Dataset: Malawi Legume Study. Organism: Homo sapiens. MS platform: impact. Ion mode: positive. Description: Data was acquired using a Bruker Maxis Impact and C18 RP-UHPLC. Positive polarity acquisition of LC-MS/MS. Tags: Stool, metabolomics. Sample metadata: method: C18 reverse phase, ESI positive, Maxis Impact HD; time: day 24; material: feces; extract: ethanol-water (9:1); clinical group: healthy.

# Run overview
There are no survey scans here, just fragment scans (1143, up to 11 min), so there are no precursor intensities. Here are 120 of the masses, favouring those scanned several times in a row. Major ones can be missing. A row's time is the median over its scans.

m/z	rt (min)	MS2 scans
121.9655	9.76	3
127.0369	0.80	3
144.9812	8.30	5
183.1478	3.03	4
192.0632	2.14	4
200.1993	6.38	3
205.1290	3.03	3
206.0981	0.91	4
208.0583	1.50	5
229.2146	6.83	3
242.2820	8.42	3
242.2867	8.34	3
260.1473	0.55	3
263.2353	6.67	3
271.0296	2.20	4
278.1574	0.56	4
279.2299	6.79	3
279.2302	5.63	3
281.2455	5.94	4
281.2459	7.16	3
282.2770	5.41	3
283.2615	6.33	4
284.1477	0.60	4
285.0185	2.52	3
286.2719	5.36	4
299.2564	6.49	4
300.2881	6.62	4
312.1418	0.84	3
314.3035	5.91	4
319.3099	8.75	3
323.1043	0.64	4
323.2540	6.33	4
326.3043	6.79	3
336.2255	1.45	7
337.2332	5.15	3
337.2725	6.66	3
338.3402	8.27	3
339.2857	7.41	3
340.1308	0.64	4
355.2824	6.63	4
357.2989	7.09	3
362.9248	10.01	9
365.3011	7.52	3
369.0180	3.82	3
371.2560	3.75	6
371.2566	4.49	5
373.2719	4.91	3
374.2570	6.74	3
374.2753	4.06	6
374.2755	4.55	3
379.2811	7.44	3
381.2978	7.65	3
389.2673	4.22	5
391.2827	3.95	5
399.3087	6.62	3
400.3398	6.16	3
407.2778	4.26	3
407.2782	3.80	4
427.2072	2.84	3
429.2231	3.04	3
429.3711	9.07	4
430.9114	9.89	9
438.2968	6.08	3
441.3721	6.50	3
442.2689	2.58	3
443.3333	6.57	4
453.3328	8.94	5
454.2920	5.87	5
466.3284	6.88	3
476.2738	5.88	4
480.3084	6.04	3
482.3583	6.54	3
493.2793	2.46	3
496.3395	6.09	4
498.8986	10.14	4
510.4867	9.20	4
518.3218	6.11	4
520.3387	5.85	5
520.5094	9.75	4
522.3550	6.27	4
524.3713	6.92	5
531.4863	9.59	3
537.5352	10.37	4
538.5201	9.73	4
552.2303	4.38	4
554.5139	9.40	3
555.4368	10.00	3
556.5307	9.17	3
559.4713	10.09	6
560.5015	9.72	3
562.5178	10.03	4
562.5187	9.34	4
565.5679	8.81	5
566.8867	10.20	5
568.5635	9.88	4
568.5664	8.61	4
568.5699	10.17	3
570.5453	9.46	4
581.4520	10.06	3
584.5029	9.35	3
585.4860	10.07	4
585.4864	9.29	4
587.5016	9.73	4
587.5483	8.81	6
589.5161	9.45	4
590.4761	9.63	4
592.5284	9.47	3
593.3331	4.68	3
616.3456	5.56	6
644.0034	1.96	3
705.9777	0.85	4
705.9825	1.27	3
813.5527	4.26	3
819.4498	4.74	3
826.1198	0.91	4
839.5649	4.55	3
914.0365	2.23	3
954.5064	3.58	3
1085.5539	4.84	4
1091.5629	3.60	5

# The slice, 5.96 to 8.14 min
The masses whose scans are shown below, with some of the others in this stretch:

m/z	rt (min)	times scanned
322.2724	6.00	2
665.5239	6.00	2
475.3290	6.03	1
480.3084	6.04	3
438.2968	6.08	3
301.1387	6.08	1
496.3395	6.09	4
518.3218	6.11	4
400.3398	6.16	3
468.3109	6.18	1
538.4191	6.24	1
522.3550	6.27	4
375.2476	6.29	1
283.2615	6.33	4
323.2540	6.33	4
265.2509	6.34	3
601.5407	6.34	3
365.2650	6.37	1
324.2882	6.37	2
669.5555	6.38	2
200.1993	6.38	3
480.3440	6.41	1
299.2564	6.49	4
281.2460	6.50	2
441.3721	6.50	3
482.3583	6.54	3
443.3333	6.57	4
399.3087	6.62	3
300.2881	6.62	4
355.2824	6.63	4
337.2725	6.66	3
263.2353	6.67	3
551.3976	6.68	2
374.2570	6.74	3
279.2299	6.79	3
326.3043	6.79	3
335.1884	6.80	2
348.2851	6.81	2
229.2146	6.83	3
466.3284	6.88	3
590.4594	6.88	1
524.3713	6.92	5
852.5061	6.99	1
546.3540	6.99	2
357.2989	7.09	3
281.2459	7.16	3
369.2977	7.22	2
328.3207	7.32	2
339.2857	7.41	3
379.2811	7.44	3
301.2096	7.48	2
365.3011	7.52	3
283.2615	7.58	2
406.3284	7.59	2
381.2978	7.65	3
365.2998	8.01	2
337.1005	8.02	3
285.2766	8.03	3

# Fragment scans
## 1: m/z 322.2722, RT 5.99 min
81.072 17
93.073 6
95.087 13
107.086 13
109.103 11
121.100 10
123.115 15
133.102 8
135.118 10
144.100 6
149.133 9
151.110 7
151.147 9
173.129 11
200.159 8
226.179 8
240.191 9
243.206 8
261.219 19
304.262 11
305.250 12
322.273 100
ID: Probably NAE 18:3, C20H35NO2, as [M+H]+.
Annotated peaks:
- 322.273 = precursor
- 305.250 = C20H33O2+ (loss of NH3)
- 304.262 = C20H34NO+ (loss of H2O)
- 261.219 = C18H29O+ (loss of C2H7NO)
- 226.179 = C13H24NO2+ (loss of C7H12)
- 151.147 = C11H19+
- 151.110 = C10H15O+
- 149.133 = C11H17+
- 135.118 = C10H15+
- 133.102 = C10H13+
- 123.115 = C9H15+
- 121.100 = C9H13+
- 109.103 = C8H13+
- 107.086 = C8H11+
- 95.087 = C7H11+
- 81.072 = C6H9+

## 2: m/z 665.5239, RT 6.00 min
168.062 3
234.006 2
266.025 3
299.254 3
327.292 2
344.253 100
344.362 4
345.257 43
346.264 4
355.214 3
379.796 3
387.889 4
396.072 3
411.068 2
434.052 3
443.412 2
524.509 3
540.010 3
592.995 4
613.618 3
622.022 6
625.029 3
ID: Elutes with scan 1, and the two masses fit one molecule, C20H35NO2, as [M+H]+ there and [2M+Na]+ here. Tentatively the lipid NAE 18:3 (C20H35NO2, [2M+Na]+). Another ion of the same compound would help confirm this.
Annotated peaks:
- 344.253 = C20H35NNaO2+

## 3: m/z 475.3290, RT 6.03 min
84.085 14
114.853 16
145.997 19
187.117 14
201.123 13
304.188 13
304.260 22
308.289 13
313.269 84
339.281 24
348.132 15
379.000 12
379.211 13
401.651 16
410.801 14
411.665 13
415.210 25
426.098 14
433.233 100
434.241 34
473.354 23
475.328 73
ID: Ion formula probably C25H47O8+. This scan alone may not settle the call. Much of the strong signal is not assigned to this ion.

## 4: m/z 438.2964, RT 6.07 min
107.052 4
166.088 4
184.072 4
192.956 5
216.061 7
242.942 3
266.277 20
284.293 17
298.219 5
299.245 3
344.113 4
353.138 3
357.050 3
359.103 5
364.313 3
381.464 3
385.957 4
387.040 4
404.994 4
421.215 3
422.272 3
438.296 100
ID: Ion formula C21H45NO6P+; adduct and structure open. This scan alone may not settle the call.

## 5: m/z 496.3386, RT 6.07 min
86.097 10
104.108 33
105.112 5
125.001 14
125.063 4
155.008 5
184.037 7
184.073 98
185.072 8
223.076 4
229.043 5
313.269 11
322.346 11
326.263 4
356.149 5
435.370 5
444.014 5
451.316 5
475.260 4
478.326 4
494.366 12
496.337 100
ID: lysophosphatidylcholine; LPC 16:0; C24H50NO7P; [M+H]+. The spectrum gives chain length, not branching or attachment site.
Annotated peaks:
- 496.337 = precursor
- 478.326 = C24H49NO6P+ (loss of H2O)
- 451.316 = C23H48O6P+ (loss of CH3NO)
- 322.346 = C22H44N+
- 184.073 = C5H15NO4P+
- 125.001 = C2H6O4P+
- 104.108 = C5H14NO+
- 86.097 = C5H12N+

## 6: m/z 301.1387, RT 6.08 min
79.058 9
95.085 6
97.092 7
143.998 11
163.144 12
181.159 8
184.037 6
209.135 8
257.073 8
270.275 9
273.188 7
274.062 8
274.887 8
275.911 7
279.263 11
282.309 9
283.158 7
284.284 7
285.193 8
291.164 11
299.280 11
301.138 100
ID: Ion formula probably C16H22NaO4+. This scan alone may not settle the call.

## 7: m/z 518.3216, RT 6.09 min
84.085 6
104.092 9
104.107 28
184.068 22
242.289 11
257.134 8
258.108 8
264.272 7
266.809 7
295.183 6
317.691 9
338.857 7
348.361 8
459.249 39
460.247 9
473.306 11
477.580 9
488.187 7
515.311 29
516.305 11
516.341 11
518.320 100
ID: Elutes with scan 5, and the two masses fit one molecule, C24H50NO7P, as [M+H]+ there and [M+Na]+ here. The ion is then C24H50NNaO7P+.

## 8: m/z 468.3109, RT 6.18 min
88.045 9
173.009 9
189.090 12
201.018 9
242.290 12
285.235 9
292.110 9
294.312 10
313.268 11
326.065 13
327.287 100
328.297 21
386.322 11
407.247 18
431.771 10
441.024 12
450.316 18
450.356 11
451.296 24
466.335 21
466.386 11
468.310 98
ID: Ion formula probably C22H47NO7P+. This scan alone may not settle the call.
Annotated peaks:
- 468.310 = precursor
- 327.287 = C20H39O3+
- 189.090 = C12H13O2+

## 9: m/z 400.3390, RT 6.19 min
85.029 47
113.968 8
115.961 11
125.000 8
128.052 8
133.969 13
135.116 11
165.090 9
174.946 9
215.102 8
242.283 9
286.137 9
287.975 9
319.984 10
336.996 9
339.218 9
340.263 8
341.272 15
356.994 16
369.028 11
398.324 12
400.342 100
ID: Ion formula C23H46NO4+; adduct and structure open. This scan alone may not settle the call.

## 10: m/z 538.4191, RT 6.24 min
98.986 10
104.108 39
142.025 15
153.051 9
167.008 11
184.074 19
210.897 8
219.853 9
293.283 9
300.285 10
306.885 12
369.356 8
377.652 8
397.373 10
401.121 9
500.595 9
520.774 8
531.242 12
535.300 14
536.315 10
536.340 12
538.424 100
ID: Ion formula probably C28H61NO6P+.

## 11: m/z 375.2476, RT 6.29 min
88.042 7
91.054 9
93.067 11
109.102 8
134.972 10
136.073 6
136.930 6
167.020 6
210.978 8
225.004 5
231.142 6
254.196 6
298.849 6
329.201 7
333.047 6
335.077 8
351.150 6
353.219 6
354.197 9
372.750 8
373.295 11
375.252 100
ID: Ion formula C21H36NaO4+; adduct and structure open. Another ion of the same compound would help confirm this.

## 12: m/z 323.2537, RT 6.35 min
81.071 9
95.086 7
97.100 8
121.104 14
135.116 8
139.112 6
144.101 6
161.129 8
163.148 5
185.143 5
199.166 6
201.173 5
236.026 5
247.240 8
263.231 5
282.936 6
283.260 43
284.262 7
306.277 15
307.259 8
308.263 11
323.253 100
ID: Fragments with one fitting formula: 97.100 C7H13+, 95.086 C7H11+, 81.071 C6H9+.

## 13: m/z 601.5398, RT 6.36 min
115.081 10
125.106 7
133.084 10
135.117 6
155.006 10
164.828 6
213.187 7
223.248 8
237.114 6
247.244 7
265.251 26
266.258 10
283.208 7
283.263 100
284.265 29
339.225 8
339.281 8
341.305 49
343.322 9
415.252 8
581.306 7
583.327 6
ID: Ion formula probably C36H73O6+. This scan alone may not settle the call.
Annotated peaks:
- 343.322 = C21H43O3+
- 341.305 = C21H41O3+
- 283.263 = C18H35O2+
- 265.251 = C18H33O+
- 247.244 = C18H31+
- 213.187 = C13H25O2+
- 135.117 = C10H15+

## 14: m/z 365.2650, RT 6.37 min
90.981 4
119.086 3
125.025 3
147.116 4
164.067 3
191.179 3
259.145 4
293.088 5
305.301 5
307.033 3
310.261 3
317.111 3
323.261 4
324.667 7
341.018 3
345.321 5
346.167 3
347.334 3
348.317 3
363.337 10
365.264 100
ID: Ion formula probably C20H38NaO4+. Another ion of the same compound would help confirm this.

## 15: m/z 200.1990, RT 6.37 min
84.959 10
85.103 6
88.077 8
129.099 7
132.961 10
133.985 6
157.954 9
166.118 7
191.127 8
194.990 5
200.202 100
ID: Ion formula C12H26NO+; adduct and structure open. This scan alone may not settle the call.

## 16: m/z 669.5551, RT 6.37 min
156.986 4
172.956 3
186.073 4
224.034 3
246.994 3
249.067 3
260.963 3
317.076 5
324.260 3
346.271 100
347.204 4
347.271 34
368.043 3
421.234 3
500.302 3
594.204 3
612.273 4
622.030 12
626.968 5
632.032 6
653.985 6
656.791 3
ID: Ion formula probably C40H74N2NaO4+. This scan alone may not settle the call.

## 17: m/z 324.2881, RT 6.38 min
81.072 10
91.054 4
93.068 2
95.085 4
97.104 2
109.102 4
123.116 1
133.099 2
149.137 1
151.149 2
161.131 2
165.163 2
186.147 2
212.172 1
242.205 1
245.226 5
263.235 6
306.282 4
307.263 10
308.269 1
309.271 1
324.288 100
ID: Tentatively the lipid NAE 18:2 (C20H37NO2, [M+H]+).
Annotated peaks:
- 324.288 = precursor
- 307.263 = C20H35O2+ (loss of NH3)
- 306.282 = C20H36NO+ (loss of H2O)
- 263.235 = C18H31O+ (loss of C2H7NO)
- 245.226 = C18H29+
- 186.147 = C10H20NO2+
- 165.163 = C12H21+
- 161.131 = C12H17+
- 151.149 = C11H19+
- 123.116 = C9H15+
- 109.102 = C8H13+
- 95.085 = C7H11+
- 93.068 = C7H9+
- 91.054 = C7H7+

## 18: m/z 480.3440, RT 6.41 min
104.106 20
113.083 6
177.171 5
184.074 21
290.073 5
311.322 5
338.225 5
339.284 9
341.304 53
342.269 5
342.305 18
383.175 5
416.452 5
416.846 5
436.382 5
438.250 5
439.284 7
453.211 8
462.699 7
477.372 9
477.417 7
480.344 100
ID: Ion formula probably C24H51NO6P+. Likely class: Glycerophospholipids.
Annotated peaks:
- 480.344 = precursor
- 341.304 = C21H41O3+
- 184.074 = C5H15NO4P+
- 104.106 = C5H14NO+

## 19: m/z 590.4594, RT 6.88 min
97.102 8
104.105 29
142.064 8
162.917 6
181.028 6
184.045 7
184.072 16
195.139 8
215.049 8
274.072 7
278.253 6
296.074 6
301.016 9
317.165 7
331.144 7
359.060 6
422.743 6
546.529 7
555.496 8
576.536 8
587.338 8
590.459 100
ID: Fragments with one fitting formula: 104.105 C5H14NO+, 97.102 C7H13+.

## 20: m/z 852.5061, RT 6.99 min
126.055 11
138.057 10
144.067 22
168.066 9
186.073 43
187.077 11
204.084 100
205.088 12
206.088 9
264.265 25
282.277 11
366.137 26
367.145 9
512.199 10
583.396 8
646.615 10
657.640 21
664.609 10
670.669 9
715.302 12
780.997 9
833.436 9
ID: Ion formula probably C45H74NO14+. Much of the strong signal is not assigned to this ion.

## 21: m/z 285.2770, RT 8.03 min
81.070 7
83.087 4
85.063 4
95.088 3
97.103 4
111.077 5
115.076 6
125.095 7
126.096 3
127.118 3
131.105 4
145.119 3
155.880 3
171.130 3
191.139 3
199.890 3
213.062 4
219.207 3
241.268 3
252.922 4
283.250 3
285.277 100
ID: Ion formula probably C18H37O2+.

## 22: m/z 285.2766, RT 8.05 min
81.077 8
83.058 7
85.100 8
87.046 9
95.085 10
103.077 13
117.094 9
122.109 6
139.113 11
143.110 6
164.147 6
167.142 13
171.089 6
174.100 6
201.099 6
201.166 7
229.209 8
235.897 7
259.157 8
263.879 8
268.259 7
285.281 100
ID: Ion formula probably C18H37O2+.

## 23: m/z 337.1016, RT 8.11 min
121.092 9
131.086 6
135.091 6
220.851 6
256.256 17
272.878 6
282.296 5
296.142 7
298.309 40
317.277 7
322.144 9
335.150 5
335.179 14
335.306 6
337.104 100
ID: Ion formula probably C18H18NaO5+. This scan alone may not settle the call.

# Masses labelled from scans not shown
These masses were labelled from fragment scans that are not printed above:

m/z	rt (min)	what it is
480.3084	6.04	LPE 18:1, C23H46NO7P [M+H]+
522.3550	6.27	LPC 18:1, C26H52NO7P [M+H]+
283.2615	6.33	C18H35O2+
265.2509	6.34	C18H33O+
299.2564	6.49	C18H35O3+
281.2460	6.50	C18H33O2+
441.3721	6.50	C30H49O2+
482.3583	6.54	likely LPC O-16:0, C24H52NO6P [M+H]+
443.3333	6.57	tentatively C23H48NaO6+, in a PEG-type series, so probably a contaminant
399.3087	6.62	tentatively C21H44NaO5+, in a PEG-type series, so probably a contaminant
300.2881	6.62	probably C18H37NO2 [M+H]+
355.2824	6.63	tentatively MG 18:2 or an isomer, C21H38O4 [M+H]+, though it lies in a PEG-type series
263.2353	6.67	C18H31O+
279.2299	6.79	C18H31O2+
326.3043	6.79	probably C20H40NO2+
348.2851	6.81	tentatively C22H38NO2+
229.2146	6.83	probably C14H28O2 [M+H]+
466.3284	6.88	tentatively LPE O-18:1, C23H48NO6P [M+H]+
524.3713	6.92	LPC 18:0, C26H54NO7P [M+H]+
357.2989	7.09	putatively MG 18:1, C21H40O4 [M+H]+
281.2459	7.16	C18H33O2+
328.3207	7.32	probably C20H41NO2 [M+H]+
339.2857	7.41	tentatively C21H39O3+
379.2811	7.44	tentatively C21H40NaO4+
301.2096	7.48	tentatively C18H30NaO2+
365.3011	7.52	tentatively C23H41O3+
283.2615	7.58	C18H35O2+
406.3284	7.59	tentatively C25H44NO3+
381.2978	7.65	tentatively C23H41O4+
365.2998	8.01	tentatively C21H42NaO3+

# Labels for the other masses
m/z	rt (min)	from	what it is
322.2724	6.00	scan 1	likely NAE 18:3, C20H35NO2 [M+H]+
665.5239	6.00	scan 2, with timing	probably [2M+Na]+ of the molecule that gives 322.2724 (likely NAE 18:3)
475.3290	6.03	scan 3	tentatively C25H47O8+ (the spectrum may be mixed)
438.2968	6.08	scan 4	probably C21H45NO6P+
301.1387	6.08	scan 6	tentatively C16H22NaO4+
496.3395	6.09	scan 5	LPC 16:0, C24H50NO7P [M+H]+
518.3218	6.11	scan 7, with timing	probably [M+Na]+ of the molecule that gives 496.3395 (LPC 16:0)
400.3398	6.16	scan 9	probably C23H46NO4+
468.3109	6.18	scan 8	tentatively C22H47NO7P+
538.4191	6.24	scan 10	tentatively C28H61NO6P+
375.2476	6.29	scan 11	probably C21H36NaO4+
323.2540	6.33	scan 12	unknown
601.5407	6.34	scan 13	tentatively C36H73O6+
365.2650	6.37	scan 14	tentatively C20H38NaO4+
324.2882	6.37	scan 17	tentatively NAE 18:2, C20H37NO2 [M+H]+
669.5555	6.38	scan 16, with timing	probably [2M+Na]+ of the molecule that gives 324.2882 (tentatively NAE 18:2)
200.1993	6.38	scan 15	probably C12H26NO+
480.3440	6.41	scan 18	tentatively C24H51NO6P+
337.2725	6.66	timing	probably [M+H-H2O]+ of the molecule that gives 355.2824 (tentatively MG 18:2 or an isomer), though it lies in a PEG-type series
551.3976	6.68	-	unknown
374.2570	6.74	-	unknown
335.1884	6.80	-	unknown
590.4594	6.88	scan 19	unknown
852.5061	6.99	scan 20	tentatively C45H74NO14+ (the spectrum may be mixed)
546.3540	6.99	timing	probably [M+Na]+ of the molecule that gives 524.3713 (LPC 18:0)
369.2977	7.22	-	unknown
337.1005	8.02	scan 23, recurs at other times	tentatively C18H18NaO5+ (perhaps background, or a peak's tail)
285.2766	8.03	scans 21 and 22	tentatively C18H37O2+

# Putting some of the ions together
- At 6.00 min, 2 masses probably come from one molecule, likely NAE 18:3 (C20H35NO2): 322.2724 [M+H]+ and 665.5239 [2M+Na]+.
- At 6.09 min, 2 masses probably come from one molecule, LPC 16:0 (C24H50NO7P): 496.3395 [M+H]+ and 518.3218 [M+Na]+.
- At 6.37 min, 2 masses probably come from one molecule, tentatively NAE 18:2 (C20H37NO2): 324.2882 [M+H]+ and 669.5555 [2M+Na]+.
- At 6.63 min, 2 masses probably come from one molecule, tentatively MG 18:2 or an isomer (C21H38O4), though it lies in a PEG-type series: 355.2824 [M+H]+ and 337.2725 [M+H-H2O]+.
- At 6.92 min, 2 masses probably come from one molecule, LPC 18:0 (C26H54NO7P): 524.3713 [M+H]+ and 546.3540 [M+Na]+.